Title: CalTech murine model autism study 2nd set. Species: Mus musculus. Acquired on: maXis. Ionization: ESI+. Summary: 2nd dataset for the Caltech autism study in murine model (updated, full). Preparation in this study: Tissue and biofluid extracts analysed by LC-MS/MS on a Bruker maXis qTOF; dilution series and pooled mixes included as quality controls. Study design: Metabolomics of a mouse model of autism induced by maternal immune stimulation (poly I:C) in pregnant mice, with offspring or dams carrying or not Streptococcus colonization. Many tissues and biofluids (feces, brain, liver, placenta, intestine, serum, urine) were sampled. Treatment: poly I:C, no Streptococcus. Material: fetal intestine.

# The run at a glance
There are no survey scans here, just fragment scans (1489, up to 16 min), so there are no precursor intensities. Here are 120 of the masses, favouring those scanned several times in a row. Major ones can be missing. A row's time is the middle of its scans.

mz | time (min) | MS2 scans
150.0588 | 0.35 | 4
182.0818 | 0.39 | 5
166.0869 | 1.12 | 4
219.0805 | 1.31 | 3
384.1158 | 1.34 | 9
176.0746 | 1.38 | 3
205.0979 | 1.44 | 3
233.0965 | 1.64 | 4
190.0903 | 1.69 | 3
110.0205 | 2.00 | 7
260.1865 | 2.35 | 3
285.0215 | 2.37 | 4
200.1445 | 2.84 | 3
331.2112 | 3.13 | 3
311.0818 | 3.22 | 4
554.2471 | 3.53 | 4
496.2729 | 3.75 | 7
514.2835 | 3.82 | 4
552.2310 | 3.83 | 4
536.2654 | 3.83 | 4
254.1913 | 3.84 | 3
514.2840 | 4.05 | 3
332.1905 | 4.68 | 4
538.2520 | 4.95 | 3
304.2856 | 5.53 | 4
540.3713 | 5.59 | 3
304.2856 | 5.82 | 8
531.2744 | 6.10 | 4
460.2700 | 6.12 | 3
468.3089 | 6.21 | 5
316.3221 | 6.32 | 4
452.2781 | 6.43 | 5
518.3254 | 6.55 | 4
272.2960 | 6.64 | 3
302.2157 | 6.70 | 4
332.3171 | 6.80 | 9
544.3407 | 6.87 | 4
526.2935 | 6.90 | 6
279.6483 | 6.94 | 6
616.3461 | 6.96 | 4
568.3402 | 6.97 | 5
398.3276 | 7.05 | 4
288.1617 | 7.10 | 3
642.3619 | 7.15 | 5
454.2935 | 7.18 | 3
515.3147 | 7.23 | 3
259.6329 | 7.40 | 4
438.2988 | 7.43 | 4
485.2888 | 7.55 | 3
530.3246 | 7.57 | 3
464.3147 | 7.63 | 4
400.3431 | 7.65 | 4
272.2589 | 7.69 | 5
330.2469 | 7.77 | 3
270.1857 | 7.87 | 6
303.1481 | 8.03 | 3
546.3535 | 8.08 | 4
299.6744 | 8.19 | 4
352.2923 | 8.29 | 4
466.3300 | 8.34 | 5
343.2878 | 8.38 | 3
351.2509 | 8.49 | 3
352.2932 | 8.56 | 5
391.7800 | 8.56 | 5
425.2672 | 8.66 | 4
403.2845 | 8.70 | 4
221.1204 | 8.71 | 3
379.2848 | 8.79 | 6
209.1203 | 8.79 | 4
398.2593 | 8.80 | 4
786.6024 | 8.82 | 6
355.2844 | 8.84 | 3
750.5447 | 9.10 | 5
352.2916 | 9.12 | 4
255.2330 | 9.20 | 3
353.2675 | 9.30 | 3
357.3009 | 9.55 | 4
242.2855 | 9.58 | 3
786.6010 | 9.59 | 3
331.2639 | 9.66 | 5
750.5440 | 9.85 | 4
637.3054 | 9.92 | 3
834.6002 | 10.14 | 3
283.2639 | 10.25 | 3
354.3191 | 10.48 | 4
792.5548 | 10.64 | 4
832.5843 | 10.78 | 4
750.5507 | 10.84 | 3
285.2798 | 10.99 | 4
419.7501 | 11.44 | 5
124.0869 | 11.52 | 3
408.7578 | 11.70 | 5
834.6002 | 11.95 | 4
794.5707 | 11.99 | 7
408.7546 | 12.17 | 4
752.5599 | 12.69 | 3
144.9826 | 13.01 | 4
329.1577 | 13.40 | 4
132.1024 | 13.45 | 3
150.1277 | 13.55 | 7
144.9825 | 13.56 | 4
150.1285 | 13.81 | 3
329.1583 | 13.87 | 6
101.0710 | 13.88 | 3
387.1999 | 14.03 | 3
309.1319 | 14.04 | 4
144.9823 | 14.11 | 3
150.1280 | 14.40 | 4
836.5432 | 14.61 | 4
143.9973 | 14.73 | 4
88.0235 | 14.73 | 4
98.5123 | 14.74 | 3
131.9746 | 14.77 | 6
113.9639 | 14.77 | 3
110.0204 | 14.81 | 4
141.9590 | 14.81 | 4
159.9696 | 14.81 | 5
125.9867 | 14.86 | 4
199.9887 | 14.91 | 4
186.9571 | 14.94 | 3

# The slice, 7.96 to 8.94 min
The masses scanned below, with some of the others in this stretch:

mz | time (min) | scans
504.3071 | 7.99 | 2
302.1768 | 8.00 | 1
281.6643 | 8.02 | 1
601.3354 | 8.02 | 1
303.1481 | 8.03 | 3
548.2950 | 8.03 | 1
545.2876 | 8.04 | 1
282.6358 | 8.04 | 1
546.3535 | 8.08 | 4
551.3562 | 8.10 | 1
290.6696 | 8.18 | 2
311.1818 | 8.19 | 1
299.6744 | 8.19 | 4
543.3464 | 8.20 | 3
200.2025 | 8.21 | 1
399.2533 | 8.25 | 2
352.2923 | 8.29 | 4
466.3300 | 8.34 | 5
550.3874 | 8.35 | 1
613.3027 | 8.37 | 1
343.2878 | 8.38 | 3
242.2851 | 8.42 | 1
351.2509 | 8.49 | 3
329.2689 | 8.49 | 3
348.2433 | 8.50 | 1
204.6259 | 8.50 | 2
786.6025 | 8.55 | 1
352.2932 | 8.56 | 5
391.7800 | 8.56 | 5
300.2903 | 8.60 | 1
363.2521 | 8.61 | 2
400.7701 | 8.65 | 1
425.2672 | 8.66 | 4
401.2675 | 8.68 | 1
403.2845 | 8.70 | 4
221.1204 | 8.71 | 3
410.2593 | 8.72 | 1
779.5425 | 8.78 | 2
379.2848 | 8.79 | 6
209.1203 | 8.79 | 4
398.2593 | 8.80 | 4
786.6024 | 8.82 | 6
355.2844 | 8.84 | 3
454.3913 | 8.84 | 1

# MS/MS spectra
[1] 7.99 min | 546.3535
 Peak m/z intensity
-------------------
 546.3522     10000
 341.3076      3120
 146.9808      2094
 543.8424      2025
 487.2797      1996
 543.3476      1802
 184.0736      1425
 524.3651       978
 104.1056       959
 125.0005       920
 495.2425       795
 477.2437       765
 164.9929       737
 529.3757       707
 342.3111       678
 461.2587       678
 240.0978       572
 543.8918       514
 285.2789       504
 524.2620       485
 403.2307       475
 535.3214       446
Probably LPC 18:0, C26H54NO7P, as [M+Na]+.

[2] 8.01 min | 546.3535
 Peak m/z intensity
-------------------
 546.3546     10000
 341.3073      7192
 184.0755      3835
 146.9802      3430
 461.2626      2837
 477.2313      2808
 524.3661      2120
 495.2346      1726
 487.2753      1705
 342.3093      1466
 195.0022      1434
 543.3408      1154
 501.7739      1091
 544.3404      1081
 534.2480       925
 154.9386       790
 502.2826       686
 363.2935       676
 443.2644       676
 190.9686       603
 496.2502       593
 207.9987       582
Ion formula C26H54NNaO7P+; adduct and structure open. This scan alone may not settle the call.

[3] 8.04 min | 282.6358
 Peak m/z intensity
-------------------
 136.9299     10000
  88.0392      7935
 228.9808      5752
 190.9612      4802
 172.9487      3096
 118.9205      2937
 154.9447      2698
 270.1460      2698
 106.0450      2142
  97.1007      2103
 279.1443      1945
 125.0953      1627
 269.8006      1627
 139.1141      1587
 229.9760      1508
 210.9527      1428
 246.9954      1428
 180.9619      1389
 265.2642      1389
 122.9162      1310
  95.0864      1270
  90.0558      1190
Formula: undetermined. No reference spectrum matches.

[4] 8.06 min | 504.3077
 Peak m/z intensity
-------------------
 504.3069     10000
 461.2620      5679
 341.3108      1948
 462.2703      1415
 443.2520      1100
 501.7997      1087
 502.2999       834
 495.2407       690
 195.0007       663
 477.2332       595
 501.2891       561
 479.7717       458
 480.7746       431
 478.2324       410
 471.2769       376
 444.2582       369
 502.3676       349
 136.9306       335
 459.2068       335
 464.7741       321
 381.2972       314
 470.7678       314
Ion formula C23H48NNaO7P+; adduct and structure open. This scan alone may not settle the call.

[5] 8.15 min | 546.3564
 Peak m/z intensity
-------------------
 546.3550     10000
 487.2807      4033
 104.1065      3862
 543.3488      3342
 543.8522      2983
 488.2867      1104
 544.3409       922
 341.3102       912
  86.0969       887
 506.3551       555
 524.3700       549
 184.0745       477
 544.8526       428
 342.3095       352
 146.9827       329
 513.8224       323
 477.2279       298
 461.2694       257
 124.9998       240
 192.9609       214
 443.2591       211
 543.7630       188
Probably LPC 18:0, C26H54NO7P, as [M+Na]+.

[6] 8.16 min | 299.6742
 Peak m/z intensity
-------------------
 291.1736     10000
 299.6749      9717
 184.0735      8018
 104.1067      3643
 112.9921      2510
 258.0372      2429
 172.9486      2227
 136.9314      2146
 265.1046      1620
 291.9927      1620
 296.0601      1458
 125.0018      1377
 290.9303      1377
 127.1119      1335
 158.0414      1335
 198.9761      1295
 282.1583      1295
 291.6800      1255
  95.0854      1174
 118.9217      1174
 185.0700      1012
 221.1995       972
Low-mass fragments fit 95.0854 C7H11+. Formula: undetermined. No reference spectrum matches.

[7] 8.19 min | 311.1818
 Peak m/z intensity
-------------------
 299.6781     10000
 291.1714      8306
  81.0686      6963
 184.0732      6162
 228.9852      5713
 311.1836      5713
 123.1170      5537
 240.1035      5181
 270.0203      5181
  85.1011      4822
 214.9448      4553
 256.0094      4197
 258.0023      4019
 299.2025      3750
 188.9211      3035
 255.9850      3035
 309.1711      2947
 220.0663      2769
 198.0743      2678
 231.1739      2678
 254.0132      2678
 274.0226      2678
Low-mass fragments fit 123.1170 C9H15+, 85.1011 C6H13+. Formula: undetermined. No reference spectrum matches.

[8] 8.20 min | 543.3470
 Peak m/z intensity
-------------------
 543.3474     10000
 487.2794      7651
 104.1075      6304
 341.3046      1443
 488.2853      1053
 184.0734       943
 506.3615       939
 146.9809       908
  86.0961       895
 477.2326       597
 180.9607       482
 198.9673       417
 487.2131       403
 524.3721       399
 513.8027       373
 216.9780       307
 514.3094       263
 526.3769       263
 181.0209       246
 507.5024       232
Low-mass fragments fit 104.1075 C5H14NO+, 86.0961 C5H12N+. Possible markers: 104.1075 (choline). Formula: undetermined. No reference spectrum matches.

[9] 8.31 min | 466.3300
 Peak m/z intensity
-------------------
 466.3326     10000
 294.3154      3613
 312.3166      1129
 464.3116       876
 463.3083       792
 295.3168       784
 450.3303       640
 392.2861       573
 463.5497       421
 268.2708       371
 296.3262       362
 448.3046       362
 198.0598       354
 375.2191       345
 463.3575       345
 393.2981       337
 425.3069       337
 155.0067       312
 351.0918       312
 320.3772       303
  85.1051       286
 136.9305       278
Ion formula C23H49NO6P+; adduct and structure open.

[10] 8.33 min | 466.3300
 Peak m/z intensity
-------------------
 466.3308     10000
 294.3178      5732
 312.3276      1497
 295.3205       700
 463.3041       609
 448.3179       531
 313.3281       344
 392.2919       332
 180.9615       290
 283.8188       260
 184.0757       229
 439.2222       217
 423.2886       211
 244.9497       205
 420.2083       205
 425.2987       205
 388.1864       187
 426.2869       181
Ion formula C23H49NO6P+; adduct and structure open. This scan alone may not settle the call.

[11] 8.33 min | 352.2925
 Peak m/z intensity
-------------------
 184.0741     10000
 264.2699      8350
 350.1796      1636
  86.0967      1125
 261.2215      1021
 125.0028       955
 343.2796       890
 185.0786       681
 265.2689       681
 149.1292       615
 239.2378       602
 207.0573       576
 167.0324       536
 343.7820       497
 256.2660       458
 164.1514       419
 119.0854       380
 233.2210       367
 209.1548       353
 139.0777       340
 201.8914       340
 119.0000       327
Low-mass fragments fit 149.1292 C6H17N2O2+, 86.0967 C5H12N+. Formula: undetermined. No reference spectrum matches.

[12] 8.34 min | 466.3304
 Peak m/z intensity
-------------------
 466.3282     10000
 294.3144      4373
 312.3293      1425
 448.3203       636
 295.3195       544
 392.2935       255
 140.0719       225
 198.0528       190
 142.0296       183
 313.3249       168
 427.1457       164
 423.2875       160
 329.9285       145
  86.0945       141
Ion formula C23H49NO6P+; adduct and structure open. This scan alone may not settle the call.

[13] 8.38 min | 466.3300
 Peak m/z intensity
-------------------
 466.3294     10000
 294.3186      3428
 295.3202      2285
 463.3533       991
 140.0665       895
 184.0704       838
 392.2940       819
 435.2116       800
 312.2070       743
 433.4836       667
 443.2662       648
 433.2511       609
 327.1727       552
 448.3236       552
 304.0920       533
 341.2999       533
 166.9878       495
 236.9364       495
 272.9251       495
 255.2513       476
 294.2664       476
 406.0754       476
Tentative composition C23H49NO6P+.

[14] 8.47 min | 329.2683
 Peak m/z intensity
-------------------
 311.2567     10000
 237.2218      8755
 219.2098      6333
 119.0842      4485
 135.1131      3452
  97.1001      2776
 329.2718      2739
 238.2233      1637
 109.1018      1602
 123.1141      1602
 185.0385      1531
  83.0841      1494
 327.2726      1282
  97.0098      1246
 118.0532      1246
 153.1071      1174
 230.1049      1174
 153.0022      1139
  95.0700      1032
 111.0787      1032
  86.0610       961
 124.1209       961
Ion formula C19H37O4+; adduct and structure open.

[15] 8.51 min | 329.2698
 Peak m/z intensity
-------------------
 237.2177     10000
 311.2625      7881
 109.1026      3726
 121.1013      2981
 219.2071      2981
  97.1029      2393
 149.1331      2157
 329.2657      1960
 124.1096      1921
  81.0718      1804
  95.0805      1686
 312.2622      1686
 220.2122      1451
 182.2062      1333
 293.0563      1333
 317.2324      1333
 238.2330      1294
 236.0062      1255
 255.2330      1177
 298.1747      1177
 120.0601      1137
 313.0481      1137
Ion formula C19H37O4+; adduct and structure open. Much of the strong signal is not assigned to this ion.

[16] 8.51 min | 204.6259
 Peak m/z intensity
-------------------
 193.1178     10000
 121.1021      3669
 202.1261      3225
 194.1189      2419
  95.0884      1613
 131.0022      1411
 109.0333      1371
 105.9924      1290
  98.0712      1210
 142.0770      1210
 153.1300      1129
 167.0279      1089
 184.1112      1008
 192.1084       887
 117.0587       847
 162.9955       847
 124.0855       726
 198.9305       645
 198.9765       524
Formula: undetermined. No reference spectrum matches.

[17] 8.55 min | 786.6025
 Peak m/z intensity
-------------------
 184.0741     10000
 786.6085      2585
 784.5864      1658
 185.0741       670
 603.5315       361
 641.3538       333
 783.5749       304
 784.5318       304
phosphatidylcholine; PC 36:2; C44H84NO8P; [M+H]+.
Assigned peaks:
184.0741: C5H15NO4P+
786.6085: C44H85NO8P+ precursor

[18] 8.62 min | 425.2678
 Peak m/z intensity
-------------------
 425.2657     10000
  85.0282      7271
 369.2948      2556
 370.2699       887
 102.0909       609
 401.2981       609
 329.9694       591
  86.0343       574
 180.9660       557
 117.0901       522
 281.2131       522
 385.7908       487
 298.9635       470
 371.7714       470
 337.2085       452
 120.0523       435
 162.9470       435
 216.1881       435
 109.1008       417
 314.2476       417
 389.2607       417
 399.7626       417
Tentative composition C25H38NaO4+. This ion alone may not settle the call.
Assigned peaks:
85.0282: C4H5O2+
109.1008: C8H13+
425.2657: C25H38NaO4+ precursor

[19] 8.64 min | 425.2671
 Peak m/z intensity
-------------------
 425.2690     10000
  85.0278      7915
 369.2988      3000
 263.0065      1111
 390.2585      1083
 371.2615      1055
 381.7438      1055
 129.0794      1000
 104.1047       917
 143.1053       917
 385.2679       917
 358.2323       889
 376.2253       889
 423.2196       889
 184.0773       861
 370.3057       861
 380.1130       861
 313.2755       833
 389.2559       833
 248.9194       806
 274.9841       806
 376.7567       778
Tentative composition C25H38NaO4+. This ion alone may not settle the call.

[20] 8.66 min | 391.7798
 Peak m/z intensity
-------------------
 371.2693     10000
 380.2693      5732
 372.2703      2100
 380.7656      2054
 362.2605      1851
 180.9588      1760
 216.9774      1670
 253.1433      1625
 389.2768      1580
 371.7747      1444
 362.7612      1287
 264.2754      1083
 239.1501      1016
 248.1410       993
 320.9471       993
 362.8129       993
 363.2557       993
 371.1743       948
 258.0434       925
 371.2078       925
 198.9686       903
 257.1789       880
Precursor loses HF to 371.7747. Formula: undetermined. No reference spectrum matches.

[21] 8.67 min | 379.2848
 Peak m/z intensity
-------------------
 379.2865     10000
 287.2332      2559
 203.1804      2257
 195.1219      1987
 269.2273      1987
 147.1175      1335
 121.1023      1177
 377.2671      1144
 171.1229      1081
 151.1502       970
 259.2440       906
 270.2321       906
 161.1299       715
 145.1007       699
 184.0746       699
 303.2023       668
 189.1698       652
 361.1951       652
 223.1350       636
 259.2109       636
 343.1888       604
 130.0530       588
Ion formula C23H39O4+; adduct and structure open.

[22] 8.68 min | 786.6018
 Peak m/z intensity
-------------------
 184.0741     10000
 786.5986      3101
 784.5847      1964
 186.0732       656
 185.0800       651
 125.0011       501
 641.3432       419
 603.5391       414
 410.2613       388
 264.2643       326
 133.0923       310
[M+H]+ of PC 36:2, C44H84NO8P (rule-based lipid annotation).
Assigned peaks:
125.0011: C2H6O4P+
184.0741: C5H15NO4P+
786.5986: C44H85NO8P+ precursor

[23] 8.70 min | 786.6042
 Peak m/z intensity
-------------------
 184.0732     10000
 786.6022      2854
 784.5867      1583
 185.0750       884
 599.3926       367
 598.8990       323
Fragments are those of a phosphatidylcholine. Mass fits PC 36:2, C44H84NO8P, as [M+H]+.
Assigned peaks:
184.0732: C5H15NO4P+
786.6022: C44H85NO8P+ precursor

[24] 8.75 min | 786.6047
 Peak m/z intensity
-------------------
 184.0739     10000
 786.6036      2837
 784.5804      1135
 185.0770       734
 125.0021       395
Level 3: PC 36:2 | C44H84NO8P | [M+H]+.
Assigned peaks:
184.0739: C5H15NO4P+
786.6036: C44H85NO8P+ precursor

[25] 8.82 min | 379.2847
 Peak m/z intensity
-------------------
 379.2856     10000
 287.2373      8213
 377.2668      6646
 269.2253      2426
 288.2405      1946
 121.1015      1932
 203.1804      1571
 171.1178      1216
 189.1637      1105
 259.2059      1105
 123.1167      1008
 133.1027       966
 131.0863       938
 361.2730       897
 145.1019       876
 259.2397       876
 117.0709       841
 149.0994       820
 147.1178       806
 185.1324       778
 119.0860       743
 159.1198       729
Ion formula C23H39O4+; adduct and structure open.
Assigned peaks:
117.0709: C9H9+
119.0860: C9H11+
121.1015: C9H13+
123.1167: C9H15+
131.0863: C10H11+
145.1019: C11H13+
147.1178: C11H15+
171.1178: C13H15+
185.1324: C14H17+
189.1637: C14H21+
203.1804: C15H23+
259.2059: C18H27O+
287.2373: C20H31O+
361.2730: C23H37O3+
379.2856: C23H39O4+ precursor

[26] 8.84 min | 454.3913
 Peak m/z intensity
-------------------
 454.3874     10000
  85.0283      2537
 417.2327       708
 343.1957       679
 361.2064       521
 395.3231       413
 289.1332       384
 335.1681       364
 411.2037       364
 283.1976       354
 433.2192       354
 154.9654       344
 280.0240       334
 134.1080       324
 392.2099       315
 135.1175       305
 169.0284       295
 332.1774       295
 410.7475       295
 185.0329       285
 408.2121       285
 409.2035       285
Low-mass fragments fit 135.1175 C10H15+, 85.0283 C4H5O2+. Formula: undetermined. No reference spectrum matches.

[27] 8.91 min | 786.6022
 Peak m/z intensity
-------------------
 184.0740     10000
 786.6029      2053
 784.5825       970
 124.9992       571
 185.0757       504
Lipid: PC 36:2 (C44H84NO8P, [M+H]+).
Assigned peaks:
124.9992: C2H6O4P+
184.0740: C5H15NO4P+
786.6029: C44H85NO8P+ precursor

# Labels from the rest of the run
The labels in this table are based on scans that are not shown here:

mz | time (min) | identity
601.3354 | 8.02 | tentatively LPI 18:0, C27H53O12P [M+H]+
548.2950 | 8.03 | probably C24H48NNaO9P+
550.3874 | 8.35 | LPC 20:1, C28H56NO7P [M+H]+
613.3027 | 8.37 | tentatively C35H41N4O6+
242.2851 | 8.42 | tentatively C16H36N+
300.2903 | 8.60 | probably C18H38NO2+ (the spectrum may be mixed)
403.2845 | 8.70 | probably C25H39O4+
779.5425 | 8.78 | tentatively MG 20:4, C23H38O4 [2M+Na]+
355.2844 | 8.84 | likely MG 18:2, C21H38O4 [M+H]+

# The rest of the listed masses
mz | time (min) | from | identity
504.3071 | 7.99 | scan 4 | probably C23H48NNaO7P+
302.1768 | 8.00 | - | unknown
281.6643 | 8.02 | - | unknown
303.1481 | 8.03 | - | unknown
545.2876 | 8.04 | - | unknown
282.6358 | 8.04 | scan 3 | unknown
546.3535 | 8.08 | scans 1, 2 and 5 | likely LPC 18:0, C26H54NO7P [M+Na]+
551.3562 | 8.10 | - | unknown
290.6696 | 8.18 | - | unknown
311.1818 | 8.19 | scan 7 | unknown
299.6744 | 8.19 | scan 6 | unknown
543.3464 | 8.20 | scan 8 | unknown
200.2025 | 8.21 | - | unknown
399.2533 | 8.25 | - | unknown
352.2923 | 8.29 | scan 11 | unknown
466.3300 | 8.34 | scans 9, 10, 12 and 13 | probably C23H49NO6P+
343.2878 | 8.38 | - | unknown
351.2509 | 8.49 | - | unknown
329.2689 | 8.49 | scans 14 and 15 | probably C19H37O4+
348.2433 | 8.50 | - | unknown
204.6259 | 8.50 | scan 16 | unknown
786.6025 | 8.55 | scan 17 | PC 36:2, C44H84NO8P [M+H]+
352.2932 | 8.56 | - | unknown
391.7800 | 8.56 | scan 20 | unknown
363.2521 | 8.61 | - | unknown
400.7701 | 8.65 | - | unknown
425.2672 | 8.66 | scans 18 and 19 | tentatively C25H38NaO4+
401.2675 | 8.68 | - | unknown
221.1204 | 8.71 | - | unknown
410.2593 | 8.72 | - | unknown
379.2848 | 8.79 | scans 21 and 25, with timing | probably [M+H]+ of the molecule that gives 779.5425 (tentatively MG 20:4)
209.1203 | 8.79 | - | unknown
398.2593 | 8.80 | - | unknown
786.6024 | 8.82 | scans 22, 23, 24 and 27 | PC 36:2, C44H84NO8P [M+H]+
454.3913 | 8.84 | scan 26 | unknown

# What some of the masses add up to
- At 8.78 min, 2 masses probably come from one molecule, tentatively MG 20:4 (C23H38O4): 779.5425 [2M+Na]+ and 379.2848 [M+H]+.